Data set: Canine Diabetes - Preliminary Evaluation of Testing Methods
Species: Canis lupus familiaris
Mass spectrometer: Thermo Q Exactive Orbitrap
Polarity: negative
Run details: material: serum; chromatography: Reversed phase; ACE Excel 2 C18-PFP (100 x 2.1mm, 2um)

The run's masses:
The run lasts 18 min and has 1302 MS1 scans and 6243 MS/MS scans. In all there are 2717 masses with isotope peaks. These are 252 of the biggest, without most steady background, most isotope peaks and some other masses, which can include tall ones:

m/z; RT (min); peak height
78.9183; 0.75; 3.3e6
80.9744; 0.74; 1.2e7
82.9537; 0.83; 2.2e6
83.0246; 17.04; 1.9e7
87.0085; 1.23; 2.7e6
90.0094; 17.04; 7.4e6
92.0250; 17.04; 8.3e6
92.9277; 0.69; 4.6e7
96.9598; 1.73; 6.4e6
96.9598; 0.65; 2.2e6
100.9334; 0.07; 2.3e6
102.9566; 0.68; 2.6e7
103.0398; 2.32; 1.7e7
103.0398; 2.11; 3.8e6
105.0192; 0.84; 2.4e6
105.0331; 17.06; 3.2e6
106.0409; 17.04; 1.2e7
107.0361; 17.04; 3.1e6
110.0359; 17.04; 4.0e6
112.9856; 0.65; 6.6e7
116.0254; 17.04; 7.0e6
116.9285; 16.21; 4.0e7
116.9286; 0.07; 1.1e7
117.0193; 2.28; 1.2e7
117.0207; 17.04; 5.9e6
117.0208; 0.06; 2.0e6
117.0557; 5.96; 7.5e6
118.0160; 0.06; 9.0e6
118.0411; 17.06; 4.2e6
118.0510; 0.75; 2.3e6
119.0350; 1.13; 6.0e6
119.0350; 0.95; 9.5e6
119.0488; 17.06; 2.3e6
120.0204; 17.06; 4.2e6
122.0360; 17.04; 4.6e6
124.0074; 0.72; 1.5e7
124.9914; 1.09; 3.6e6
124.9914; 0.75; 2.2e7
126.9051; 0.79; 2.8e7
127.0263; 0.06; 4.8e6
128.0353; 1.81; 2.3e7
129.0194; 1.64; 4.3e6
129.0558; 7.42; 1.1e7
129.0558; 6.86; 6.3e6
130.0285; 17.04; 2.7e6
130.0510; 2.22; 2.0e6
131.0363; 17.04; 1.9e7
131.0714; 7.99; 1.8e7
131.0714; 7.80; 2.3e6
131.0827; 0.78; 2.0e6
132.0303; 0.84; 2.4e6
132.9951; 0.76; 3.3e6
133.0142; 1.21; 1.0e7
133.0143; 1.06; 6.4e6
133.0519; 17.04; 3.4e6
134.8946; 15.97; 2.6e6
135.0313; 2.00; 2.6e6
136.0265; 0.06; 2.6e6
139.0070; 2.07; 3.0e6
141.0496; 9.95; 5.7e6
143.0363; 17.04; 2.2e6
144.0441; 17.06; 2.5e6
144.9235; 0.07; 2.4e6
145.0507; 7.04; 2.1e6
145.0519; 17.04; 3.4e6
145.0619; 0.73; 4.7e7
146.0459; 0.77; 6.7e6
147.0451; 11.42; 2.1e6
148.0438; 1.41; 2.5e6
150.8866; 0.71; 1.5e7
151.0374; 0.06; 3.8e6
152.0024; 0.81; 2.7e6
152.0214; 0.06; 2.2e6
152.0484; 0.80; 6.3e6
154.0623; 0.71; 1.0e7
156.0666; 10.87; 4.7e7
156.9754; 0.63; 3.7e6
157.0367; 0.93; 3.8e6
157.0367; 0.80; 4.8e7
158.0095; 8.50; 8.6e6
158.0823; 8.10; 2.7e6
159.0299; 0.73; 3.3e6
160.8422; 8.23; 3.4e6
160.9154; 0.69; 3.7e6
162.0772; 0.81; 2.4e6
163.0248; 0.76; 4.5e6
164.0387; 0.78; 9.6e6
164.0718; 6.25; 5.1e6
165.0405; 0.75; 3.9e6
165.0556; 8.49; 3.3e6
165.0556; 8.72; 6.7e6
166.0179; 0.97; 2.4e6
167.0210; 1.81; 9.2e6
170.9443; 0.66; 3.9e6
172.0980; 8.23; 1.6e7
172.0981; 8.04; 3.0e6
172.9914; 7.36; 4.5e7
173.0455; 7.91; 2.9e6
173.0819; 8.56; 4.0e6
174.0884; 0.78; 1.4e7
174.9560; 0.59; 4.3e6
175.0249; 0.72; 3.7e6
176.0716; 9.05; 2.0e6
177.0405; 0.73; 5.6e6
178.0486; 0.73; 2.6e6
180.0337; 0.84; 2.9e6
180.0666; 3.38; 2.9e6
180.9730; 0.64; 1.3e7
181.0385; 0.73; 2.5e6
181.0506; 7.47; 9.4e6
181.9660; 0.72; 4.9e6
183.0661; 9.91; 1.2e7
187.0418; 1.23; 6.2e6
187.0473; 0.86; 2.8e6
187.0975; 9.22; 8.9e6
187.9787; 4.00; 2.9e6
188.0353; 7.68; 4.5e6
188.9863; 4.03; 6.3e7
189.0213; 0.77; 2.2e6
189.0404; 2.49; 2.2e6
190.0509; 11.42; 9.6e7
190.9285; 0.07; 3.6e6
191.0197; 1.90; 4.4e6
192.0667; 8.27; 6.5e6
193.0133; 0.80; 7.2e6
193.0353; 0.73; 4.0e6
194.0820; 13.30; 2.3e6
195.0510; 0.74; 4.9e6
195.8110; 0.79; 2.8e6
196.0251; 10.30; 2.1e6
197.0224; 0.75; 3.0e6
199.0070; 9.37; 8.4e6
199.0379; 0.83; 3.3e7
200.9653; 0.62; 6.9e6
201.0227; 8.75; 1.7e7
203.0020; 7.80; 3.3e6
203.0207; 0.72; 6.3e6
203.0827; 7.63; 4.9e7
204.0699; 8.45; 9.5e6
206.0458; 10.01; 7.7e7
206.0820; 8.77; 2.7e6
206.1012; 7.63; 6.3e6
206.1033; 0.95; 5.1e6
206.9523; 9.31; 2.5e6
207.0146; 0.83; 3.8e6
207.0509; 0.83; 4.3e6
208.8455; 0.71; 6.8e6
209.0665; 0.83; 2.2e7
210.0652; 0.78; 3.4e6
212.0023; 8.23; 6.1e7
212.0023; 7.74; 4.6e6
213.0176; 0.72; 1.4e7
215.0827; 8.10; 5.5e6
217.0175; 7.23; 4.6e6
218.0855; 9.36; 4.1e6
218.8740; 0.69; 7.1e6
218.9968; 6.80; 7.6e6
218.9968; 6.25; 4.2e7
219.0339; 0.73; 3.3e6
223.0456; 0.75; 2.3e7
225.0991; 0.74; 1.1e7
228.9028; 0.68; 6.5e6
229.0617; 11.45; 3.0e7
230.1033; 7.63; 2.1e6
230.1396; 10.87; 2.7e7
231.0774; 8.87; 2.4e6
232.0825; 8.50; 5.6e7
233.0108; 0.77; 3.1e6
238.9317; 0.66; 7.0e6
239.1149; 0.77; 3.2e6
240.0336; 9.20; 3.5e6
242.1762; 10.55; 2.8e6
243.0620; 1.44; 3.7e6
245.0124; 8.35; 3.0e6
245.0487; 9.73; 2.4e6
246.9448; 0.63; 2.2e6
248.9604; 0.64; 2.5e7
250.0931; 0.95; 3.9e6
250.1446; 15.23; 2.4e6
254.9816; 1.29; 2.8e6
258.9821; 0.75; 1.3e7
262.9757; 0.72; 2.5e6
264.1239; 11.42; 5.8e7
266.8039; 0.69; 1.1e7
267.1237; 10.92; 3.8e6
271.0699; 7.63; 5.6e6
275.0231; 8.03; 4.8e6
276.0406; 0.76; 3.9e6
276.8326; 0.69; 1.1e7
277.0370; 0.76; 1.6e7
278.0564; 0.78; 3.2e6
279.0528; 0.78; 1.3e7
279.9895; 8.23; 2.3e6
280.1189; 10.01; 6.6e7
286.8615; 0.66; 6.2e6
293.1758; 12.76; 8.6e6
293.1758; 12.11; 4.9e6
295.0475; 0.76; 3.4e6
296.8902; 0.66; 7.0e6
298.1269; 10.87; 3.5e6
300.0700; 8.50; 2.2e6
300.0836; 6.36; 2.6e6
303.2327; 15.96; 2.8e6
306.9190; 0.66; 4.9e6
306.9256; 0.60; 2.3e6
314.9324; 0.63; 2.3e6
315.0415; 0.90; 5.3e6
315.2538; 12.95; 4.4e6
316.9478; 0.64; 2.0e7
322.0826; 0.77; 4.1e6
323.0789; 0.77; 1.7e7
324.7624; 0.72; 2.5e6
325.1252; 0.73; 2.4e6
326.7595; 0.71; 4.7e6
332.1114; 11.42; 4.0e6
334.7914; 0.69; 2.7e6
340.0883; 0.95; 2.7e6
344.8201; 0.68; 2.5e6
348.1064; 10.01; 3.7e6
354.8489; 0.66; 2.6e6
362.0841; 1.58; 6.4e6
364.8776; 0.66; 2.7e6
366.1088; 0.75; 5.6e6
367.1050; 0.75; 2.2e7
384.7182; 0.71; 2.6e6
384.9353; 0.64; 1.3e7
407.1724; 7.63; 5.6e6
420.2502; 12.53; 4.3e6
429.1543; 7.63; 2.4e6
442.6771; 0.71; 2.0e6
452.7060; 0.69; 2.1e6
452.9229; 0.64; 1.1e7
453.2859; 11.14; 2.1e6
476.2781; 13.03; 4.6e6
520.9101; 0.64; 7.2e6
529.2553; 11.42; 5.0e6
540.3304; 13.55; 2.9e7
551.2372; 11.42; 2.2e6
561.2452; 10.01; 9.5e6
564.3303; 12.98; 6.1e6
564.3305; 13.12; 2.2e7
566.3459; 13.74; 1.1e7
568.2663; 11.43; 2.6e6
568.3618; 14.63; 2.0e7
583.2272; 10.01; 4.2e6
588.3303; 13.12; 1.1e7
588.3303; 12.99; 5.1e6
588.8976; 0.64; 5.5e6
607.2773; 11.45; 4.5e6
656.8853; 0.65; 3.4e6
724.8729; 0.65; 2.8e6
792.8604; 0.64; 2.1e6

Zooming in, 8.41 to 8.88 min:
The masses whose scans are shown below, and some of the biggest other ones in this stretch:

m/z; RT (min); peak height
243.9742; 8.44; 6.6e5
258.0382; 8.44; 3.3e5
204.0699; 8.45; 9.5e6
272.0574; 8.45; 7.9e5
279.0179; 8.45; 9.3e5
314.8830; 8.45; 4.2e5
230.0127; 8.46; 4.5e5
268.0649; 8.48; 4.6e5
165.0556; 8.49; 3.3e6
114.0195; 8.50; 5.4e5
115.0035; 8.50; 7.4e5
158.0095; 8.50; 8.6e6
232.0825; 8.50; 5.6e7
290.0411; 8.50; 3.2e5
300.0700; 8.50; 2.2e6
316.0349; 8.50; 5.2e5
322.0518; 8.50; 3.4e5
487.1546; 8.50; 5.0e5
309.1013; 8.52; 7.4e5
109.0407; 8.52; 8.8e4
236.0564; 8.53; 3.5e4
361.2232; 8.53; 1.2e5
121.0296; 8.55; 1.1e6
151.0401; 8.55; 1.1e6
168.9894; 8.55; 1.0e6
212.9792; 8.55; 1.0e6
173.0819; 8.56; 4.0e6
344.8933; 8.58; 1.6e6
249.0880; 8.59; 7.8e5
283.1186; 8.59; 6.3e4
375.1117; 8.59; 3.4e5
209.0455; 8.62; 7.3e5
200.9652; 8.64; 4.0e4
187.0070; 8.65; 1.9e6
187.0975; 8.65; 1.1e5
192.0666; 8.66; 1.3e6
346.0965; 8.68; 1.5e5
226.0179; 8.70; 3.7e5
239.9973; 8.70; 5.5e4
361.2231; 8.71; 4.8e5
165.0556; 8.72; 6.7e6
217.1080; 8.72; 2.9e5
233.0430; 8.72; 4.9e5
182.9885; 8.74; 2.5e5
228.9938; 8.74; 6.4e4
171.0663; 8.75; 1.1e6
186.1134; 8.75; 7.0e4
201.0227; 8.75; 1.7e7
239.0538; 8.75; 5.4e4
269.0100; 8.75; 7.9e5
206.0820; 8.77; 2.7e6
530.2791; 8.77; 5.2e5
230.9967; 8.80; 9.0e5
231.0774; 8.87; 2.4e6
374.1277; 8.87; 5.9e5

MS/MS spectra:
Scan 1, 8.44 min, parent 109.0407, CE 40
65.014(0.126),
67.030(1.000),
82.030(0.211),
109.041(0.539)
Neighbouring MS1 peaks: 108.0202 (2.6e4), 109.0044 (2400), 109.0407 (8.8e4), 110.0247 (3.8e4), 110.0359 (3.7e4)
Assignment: Ion C5H5N2O-, likely [M-H]- of C5H6N2O; structure open.
Structure candidates for C5H6N2O [M-H]-, most likely first: N-[(Z)-2-cyanoethenyl]acetamide, CC(=O)NC=CC#N, p=0.43; N-(1-cyanoethenyl)acetamide, C=C(C#N)NC(C)=O, p=0.08; none of these, p=0.49
Fragment ions: 109.041 precursor; 82.030 C4H4NO- (HCN lost); 67.030 C3H3N2- (C2H2O lost); 65.014 C3HN2- (C2H4O lost)

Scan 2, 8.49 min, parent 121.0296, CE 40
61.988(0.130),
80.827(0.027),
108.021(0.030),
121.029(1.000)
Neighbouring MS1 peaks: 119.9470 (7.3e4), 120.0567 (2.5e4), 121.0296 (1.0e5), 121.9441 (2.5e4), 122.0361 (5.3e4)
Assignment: Composition C7H5O2-; not identified further. A better scan would help confirm this.

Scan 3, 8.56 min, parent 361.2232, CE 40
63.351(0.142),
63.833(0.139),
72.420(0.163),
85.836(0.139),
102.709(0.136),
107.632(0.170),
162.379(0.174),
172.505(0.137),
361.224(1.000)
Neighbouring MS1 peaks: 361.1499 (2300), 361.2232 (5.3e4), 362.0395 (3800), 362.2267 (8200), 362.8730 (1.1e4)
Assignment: Composition C18H33O7-; not identified further. A better scan would help confirm this. Some main peaks are unassigned, so the spectrum may be mixed.

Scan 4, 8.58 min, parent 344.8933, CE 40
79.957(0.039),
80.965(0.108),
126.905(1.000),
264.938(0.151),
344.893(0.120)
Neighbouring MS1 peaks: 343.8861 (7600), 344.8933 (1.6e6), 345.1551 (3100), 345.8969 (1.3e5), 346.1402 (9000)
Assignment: Likely inorganic or metal-containing ion.

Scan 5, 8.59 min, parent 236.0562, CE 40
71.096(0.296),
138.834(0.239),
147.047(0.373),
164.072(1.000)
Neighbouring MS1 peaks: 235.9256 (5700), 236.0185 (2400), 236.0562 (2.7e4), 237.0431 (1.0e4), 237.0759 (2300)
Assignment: Ion formula probably C11H10NO5-.
Fragment ions: 164.072 C9H10NO2- (C2O3 lost)

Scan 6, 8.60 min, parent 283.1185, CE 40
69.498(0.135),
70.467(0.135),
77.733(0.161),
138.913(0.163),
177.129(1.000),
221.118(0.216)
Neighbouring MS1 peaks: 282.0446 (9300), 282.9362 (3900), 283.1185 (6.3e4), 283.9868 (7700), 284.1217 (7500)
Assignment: Ion formula probably C14H19O6-.
Fragment ions: 221.118 C13H17O3- (CH2O3 lost); 177.129 C12H17O-

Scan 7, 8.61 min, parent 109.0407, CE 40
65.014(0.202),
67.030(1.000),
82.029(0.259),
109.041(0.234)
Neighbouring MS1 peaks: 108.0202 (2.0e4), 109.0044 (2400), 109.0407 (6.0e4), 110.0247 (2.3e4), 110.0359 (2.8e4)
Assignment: Ion C5H5N2O-, likely [M-H]- of C5H6N2O; structure open.
Structure candidates for C5H6N2O [M-H]-, most likely first: N-[(Z)-2-cyanoethenyl]acetamide, CC(=O)NC=CC#N, p=0.43; N-(1-cyanoethenyl)acetamide, C=C(C#N)NC(C)=O, p=0.08; none of these, p=0.49
Fragment ions: 109.041 precursor; 82.029 C4H4NO- (HCN lost); 67.030 C3H3N2- (C2H2O lost); 65.014 C3HN2- (C2H4O lost)

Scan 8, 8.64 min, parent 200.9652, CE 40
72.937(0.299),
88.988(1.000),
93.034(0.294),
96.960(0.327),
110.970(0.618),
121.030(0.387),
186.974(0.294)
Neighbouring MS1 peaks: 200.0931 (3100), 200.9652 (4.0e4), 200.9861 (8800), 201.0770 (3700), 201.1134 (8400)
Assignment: Likely inorganic or metal-containing ion.

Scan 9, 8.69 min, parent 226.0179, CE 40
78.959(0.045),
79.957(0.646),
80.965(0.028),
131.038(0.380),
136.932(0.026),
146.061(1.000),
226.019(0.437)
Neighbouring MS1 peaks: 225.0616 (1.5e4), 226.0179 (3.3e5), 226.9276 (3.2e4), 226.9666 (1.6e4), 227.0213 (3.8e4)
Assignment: Probably not a sample metabolite as such: calcium adduct ion, CaC11H8NO2-.

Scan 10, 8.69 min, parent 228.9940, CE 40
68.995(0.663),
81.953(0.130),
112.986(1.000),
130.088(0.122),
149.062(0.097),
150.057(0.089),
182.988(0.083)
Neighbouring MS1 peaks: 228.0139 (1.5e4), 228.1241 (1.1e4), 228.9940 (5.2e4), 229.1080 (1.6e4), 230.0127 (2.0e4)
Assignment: Composition C4H3F6O4-; not identified further. Likely class: Organooxygen compounds. Another ion of the same compound would help confirm this.
Fragment ions: 182.988 C3HF6O2- (CH2O2 lost); 112.986 C2F3O2-; 68.995 CF3-

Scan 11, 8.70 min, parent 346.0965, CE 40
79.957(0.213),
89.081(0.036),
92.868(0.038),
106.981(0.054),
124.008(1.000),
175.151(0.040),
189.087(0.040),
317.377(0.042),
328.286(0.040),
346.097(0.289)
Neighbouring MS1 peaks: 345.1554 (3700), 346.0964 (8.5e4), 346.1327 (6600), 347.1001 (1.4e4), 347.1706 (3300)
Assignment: Tentative formulas, best first: C14H20NO7S-, score 0.40.

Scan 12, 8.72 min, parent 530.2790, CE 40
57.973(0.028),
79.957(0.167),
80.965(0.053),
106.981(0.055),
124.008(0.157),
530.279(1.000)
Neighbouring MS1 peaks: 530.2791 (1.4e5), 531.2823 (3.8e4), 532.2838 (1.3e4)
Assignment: Ion C26H44NO8S-, likely [M-H]- of C26H45NO8S; structure open.
Structure candidates for C26H45NO8S [M-H]-, most likely first: CC(CCC(=O)NCCS(=O)(=O)O)C1CCC2C3C(O)CC4C(O)C(O)CCC4(C)C3CC(O)C12C, p=0.11; CC(CC(O)C(=O)NCCS(=O)(=O)O)C1CC(O)C2C3C(O)CC4CC(O)CCC4(C)C3CCC12C, p=0.04; CC(CCC(=O)NCCS(=O)(=O)O)C1CCC2(O)C3C(O)CC4CC(O)CC(O)C4(C)C3CCC12C, p=0.03; CC(CCC(=O)NCCS(=O)(=O)O)C1CCC2C3C(O)C(O)C4CC(O)CCC4(C)C3CC(O)C12C (in silico), p=0.03; none of these, p=0.79
Fragment ions: 530.279 precursor; 124.008 C2H6NO3S-; 106.981 C2H3O3S-; 80.965 HO3S-

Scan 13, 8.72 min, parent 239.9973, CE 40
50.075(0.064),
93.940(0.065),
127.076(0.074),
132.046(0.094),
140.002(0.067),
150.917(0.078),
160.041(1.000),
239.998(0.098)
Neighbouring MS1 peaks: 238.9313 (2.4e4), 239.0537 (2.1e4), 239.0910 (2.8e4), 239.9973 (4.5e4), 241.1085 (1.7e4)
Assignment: Ion formula probably C9H6NO5S-.
Fragment ions: 239.998 precursor; 160.041 C9H6NO2- (SO3 lost); 132.046 C8H6NO-

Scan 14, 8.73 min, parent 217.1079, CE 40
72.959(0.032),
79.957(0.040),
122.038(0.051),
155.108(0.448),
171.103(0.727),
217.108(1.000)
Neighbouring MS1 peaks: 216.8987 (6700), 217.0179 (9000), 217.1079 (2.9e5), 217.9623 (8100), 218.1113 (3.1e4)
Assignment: Composition C10H17O5-; not identified further.
Fragment ions: 217.108 precursor; 171.103 C9H15O3- (CH2O2 lost); 155.108 C9H15O2- (CH2O3 lost)

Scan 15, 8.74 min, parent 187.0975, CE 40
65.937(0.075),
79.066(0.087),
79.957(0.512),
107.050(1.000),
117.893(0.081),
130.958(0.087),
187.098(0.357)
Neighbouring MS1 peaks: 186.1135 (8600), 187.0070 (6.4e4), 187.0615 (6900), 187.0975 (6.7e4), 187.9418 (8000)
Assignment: Composition C9H15O4-; not identified further.
Fragment ions: 187.098 precursor; 107.050 C7H7O-

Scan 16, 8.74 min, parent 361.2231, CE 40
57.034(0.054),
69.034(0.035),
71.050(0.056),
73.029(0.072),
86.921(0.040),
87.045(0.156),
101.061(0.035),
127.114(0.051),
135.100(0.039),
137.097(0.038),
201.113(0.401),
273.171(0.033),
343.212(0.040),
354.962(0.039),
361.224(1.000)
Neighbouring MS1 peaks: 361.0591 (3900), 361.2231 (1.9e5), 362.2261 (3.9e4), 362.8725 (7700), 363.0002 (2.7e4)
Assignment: Ion C18H33O7-, likely [M-H]- of C18H34O7; structure open.
Fragment ions: 361.224 precursor; 343.212 C18H31O6- (H2O lost); 273.171 C14H25O5- (C4H8O2 lost); 201.113 C10H17O4-; 137.097 C9H13O-; 127.114 C8H15O-; 101.061 C5H9O2-; 87.045 C4H7O2-; 73.029 C3H5O2-; 71.050 C4H7O-; 69.034 C4H5O-; 57.034 C3H5O-

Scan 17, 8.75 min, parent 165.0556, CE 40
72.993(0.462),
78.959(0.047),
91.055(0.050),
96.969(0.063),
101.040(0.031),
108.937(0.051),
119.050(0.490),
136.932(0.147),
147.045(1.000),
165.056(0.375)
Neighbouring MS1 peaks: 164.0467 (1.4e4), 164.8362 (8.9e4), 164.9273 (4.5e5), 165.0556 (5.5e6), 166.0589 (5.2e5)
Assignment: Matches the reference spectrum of 3-phenyllactic acid. Formula C9H10O3, ion [M-H]-, structure O=C(O)C(O)Cc1ccccc1. Compound class: Phenylpropanoids and polyketides / Phenylpropanoic acids.
Fragment ions: 165.056 precursor; 147.045 C9H7O2- (H2O lost); 119.050 C8H7O- (CH2O2 lost); 101.040 C8H5- (CH2O2 + H2O lost); 91.055 C7H7- (piece *Cc1ccccc1); 72.993 C2HO3- (C7H8 lost)

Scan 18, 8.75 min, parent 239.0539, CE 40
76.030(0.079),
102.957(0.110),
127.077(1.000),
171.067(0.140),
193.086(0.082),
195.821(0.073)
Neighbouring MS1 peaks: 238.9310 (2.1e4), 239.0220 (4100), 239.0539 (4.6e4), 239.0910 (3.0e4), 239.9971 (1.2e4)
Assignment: Ion C9H12NaO6-, likely [M-H+HCOONa]- of C8H12O4; structure open. Another ion of the same compound would help confirm this. The spectrum may be mixed.
Fragment ions: 171.067 C8H11O4- (CHNaO2 lost); 127.077 C7H11O2-

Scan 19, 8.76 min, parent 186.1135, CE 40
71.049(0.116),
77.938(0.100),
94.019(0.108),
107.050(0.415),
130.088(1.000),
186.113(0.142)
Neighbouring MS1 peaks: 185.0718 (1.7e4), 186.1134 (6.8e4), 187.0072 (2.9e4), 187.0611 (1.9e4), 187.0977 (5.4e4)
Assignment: Ion C9H16NO3-, likely [M-H]- of C9H17NO3; structure open.
Fragment ions: 186.113 precursor; 130.088 C6H12NO2- (C3H4O lost); 107.050 C7H7O-; 71.049 C4H7O-

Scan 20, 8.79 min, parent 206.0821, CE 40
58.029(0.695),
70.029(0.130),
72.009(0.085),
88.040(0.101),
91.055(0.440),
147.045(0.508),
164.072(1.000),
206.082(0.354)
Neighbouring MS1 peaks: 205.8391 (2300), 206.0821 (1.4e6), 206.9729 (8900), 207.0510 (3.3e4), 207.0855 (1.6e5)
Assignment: [M-H]- of N-acetylphenylalanine (C11H13NO3); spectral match. CC(=O)NC(Cc1ccccc1)C(=O)O Regioisomers cannot be ruled out by MS2.
Fragment ions: 206.082 precursor; 164.072 C9H10NO2- (C2H2O lost); 147.045 C9H7O2- (piece *C(Cc1ccccc1)C(=O)O); 91.055 C7H7- (piece *Cc1ccccc1); 72.009 C2H2NO2-; 70.029 C3H4NO-; 58.029 C2H4NO-

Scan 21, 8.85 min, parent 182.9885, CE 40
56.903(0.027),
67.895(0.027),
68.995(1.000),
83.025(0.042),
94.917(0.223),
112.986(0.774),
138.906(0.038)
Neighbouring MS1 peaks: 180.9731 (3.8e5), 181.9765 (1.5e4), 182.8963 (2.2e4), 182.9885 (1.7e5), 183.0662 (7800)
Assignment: Composition C3HF6O2-; not identified further. Likely class: Organooxygen compounds.
Fragment ions: 112.986 C2F3O2- (CHF3 lost); 68.995 CF3-

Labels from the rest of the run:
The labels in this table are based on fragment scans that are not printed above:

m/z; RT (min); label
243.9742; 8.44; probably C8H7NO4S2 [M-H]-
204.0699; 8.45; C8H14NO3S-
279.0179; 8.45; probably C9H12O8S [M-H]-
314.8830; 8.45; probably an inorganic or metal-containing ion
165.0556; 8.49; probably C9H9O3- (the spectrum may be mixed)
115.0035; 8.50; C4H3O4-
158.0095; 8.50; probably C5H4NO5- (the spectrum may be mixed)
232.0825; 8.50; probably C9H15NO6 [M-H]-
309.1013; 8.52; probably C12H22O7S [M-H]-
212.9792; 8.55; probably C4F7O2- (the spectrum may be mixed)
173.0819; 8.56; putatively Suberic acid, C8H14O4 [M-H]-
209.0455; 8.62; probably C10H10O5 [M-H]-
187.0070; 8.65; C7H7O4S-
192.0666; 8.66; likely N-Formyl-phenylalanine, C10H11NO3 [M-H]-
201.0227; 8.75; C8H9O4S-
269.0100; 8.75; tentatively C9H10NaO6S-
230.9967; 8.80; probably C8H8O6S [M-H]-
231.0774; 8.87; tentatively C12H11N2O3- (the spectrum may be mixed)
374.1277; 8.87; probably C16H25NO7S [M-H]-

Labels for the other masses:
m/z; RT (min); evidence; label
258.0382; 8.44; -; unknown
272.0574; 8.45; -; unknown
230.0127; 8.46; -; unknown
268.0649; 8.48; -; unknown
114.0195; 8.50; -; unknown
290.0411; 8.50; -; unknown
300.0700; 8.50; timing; probably [M-H+HCOONa]- of the molecule that gives 232.0825 (C9H15NO6)
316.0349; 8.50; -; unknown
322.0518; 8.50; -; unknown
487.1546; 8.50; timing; probably [2M+Na-2H]- of the molecule that gives 232.0825 (C9H15NO6)
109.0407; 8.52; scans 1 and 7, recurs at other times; probably C5H6N2O [M-H]- (perhaps background, or a peak's tail)
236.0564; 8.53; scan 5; tentatively C11H10NO5-
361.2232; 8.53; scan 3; probably C18H33O7- (the spectrum may be mixed)
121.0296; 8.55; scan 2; probably C7H5O2-
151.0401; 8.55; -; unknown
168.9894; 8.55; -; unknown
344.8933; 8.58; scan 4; probably an inorganic or metal-containing ion
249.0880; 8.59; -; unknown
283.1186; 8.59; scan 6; tentatively C14H19O6-
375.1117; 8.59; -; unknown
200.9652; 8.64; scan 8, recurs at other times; probably an inorganic or metal-containing ion (perhaps background, or a peak's tail)
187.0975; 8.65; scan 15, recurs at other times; C9H15O4- (perhaps background, or a peak's tail)
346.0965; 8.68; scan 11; unknown
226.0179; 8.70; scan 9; probably a calcium adduct ion
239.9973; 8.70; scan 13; tentatively C9H6NO5S-
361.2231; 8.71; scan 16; probably C18H34O7 [M-H]-
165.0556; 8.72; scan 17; putatively 3-phenyllactic acid, C9H10O3 [M-H]-
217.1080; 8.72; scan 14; C10H17O5-
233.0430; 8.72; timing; probably [M-H+HCOONa]- of the molecule that gives 165.0556 (putatively 3-phenyllactic acid)
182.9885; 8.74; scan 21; C3HF6O2-
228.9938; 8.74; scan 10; probably C4H3F6O4-
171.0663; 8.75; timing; probably [M-H]- of the molecule that gives 239.0538 (C8H12O4)
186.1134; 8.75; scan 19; probably C9H17NO3 [M-H]-
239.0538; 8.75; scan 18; probably C8H12O4 [M-H+HCOONa]- (the spectrum may be mixed)
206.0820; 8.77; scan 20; putatively N-acetylphenylalanine, C11H13NO3 [M-H]-
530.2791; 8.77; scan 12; probably C26H45NO8S [M-H]-

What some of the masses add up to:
- At 8.50 min, 3 masses probably come from one molecule, C9H15NO6: 232.0825 [M-H]-, 300.0700 [M-H+HCOONa]- and 487.1546 [2M+Na-2H]-.
- At 8.72 min, 2 masses probably come from one molecule, putatively 3-phenyllactic acid (C9H10O3): 165.0556 [M-H]- and 233.0430 [M-H+HCOONa]-.
- At 8.75 min, 2 masses probably come from one molecule, C8H12O4: 239.0538 [M-H+HCOONa]- and 171.0663 [M-H]-.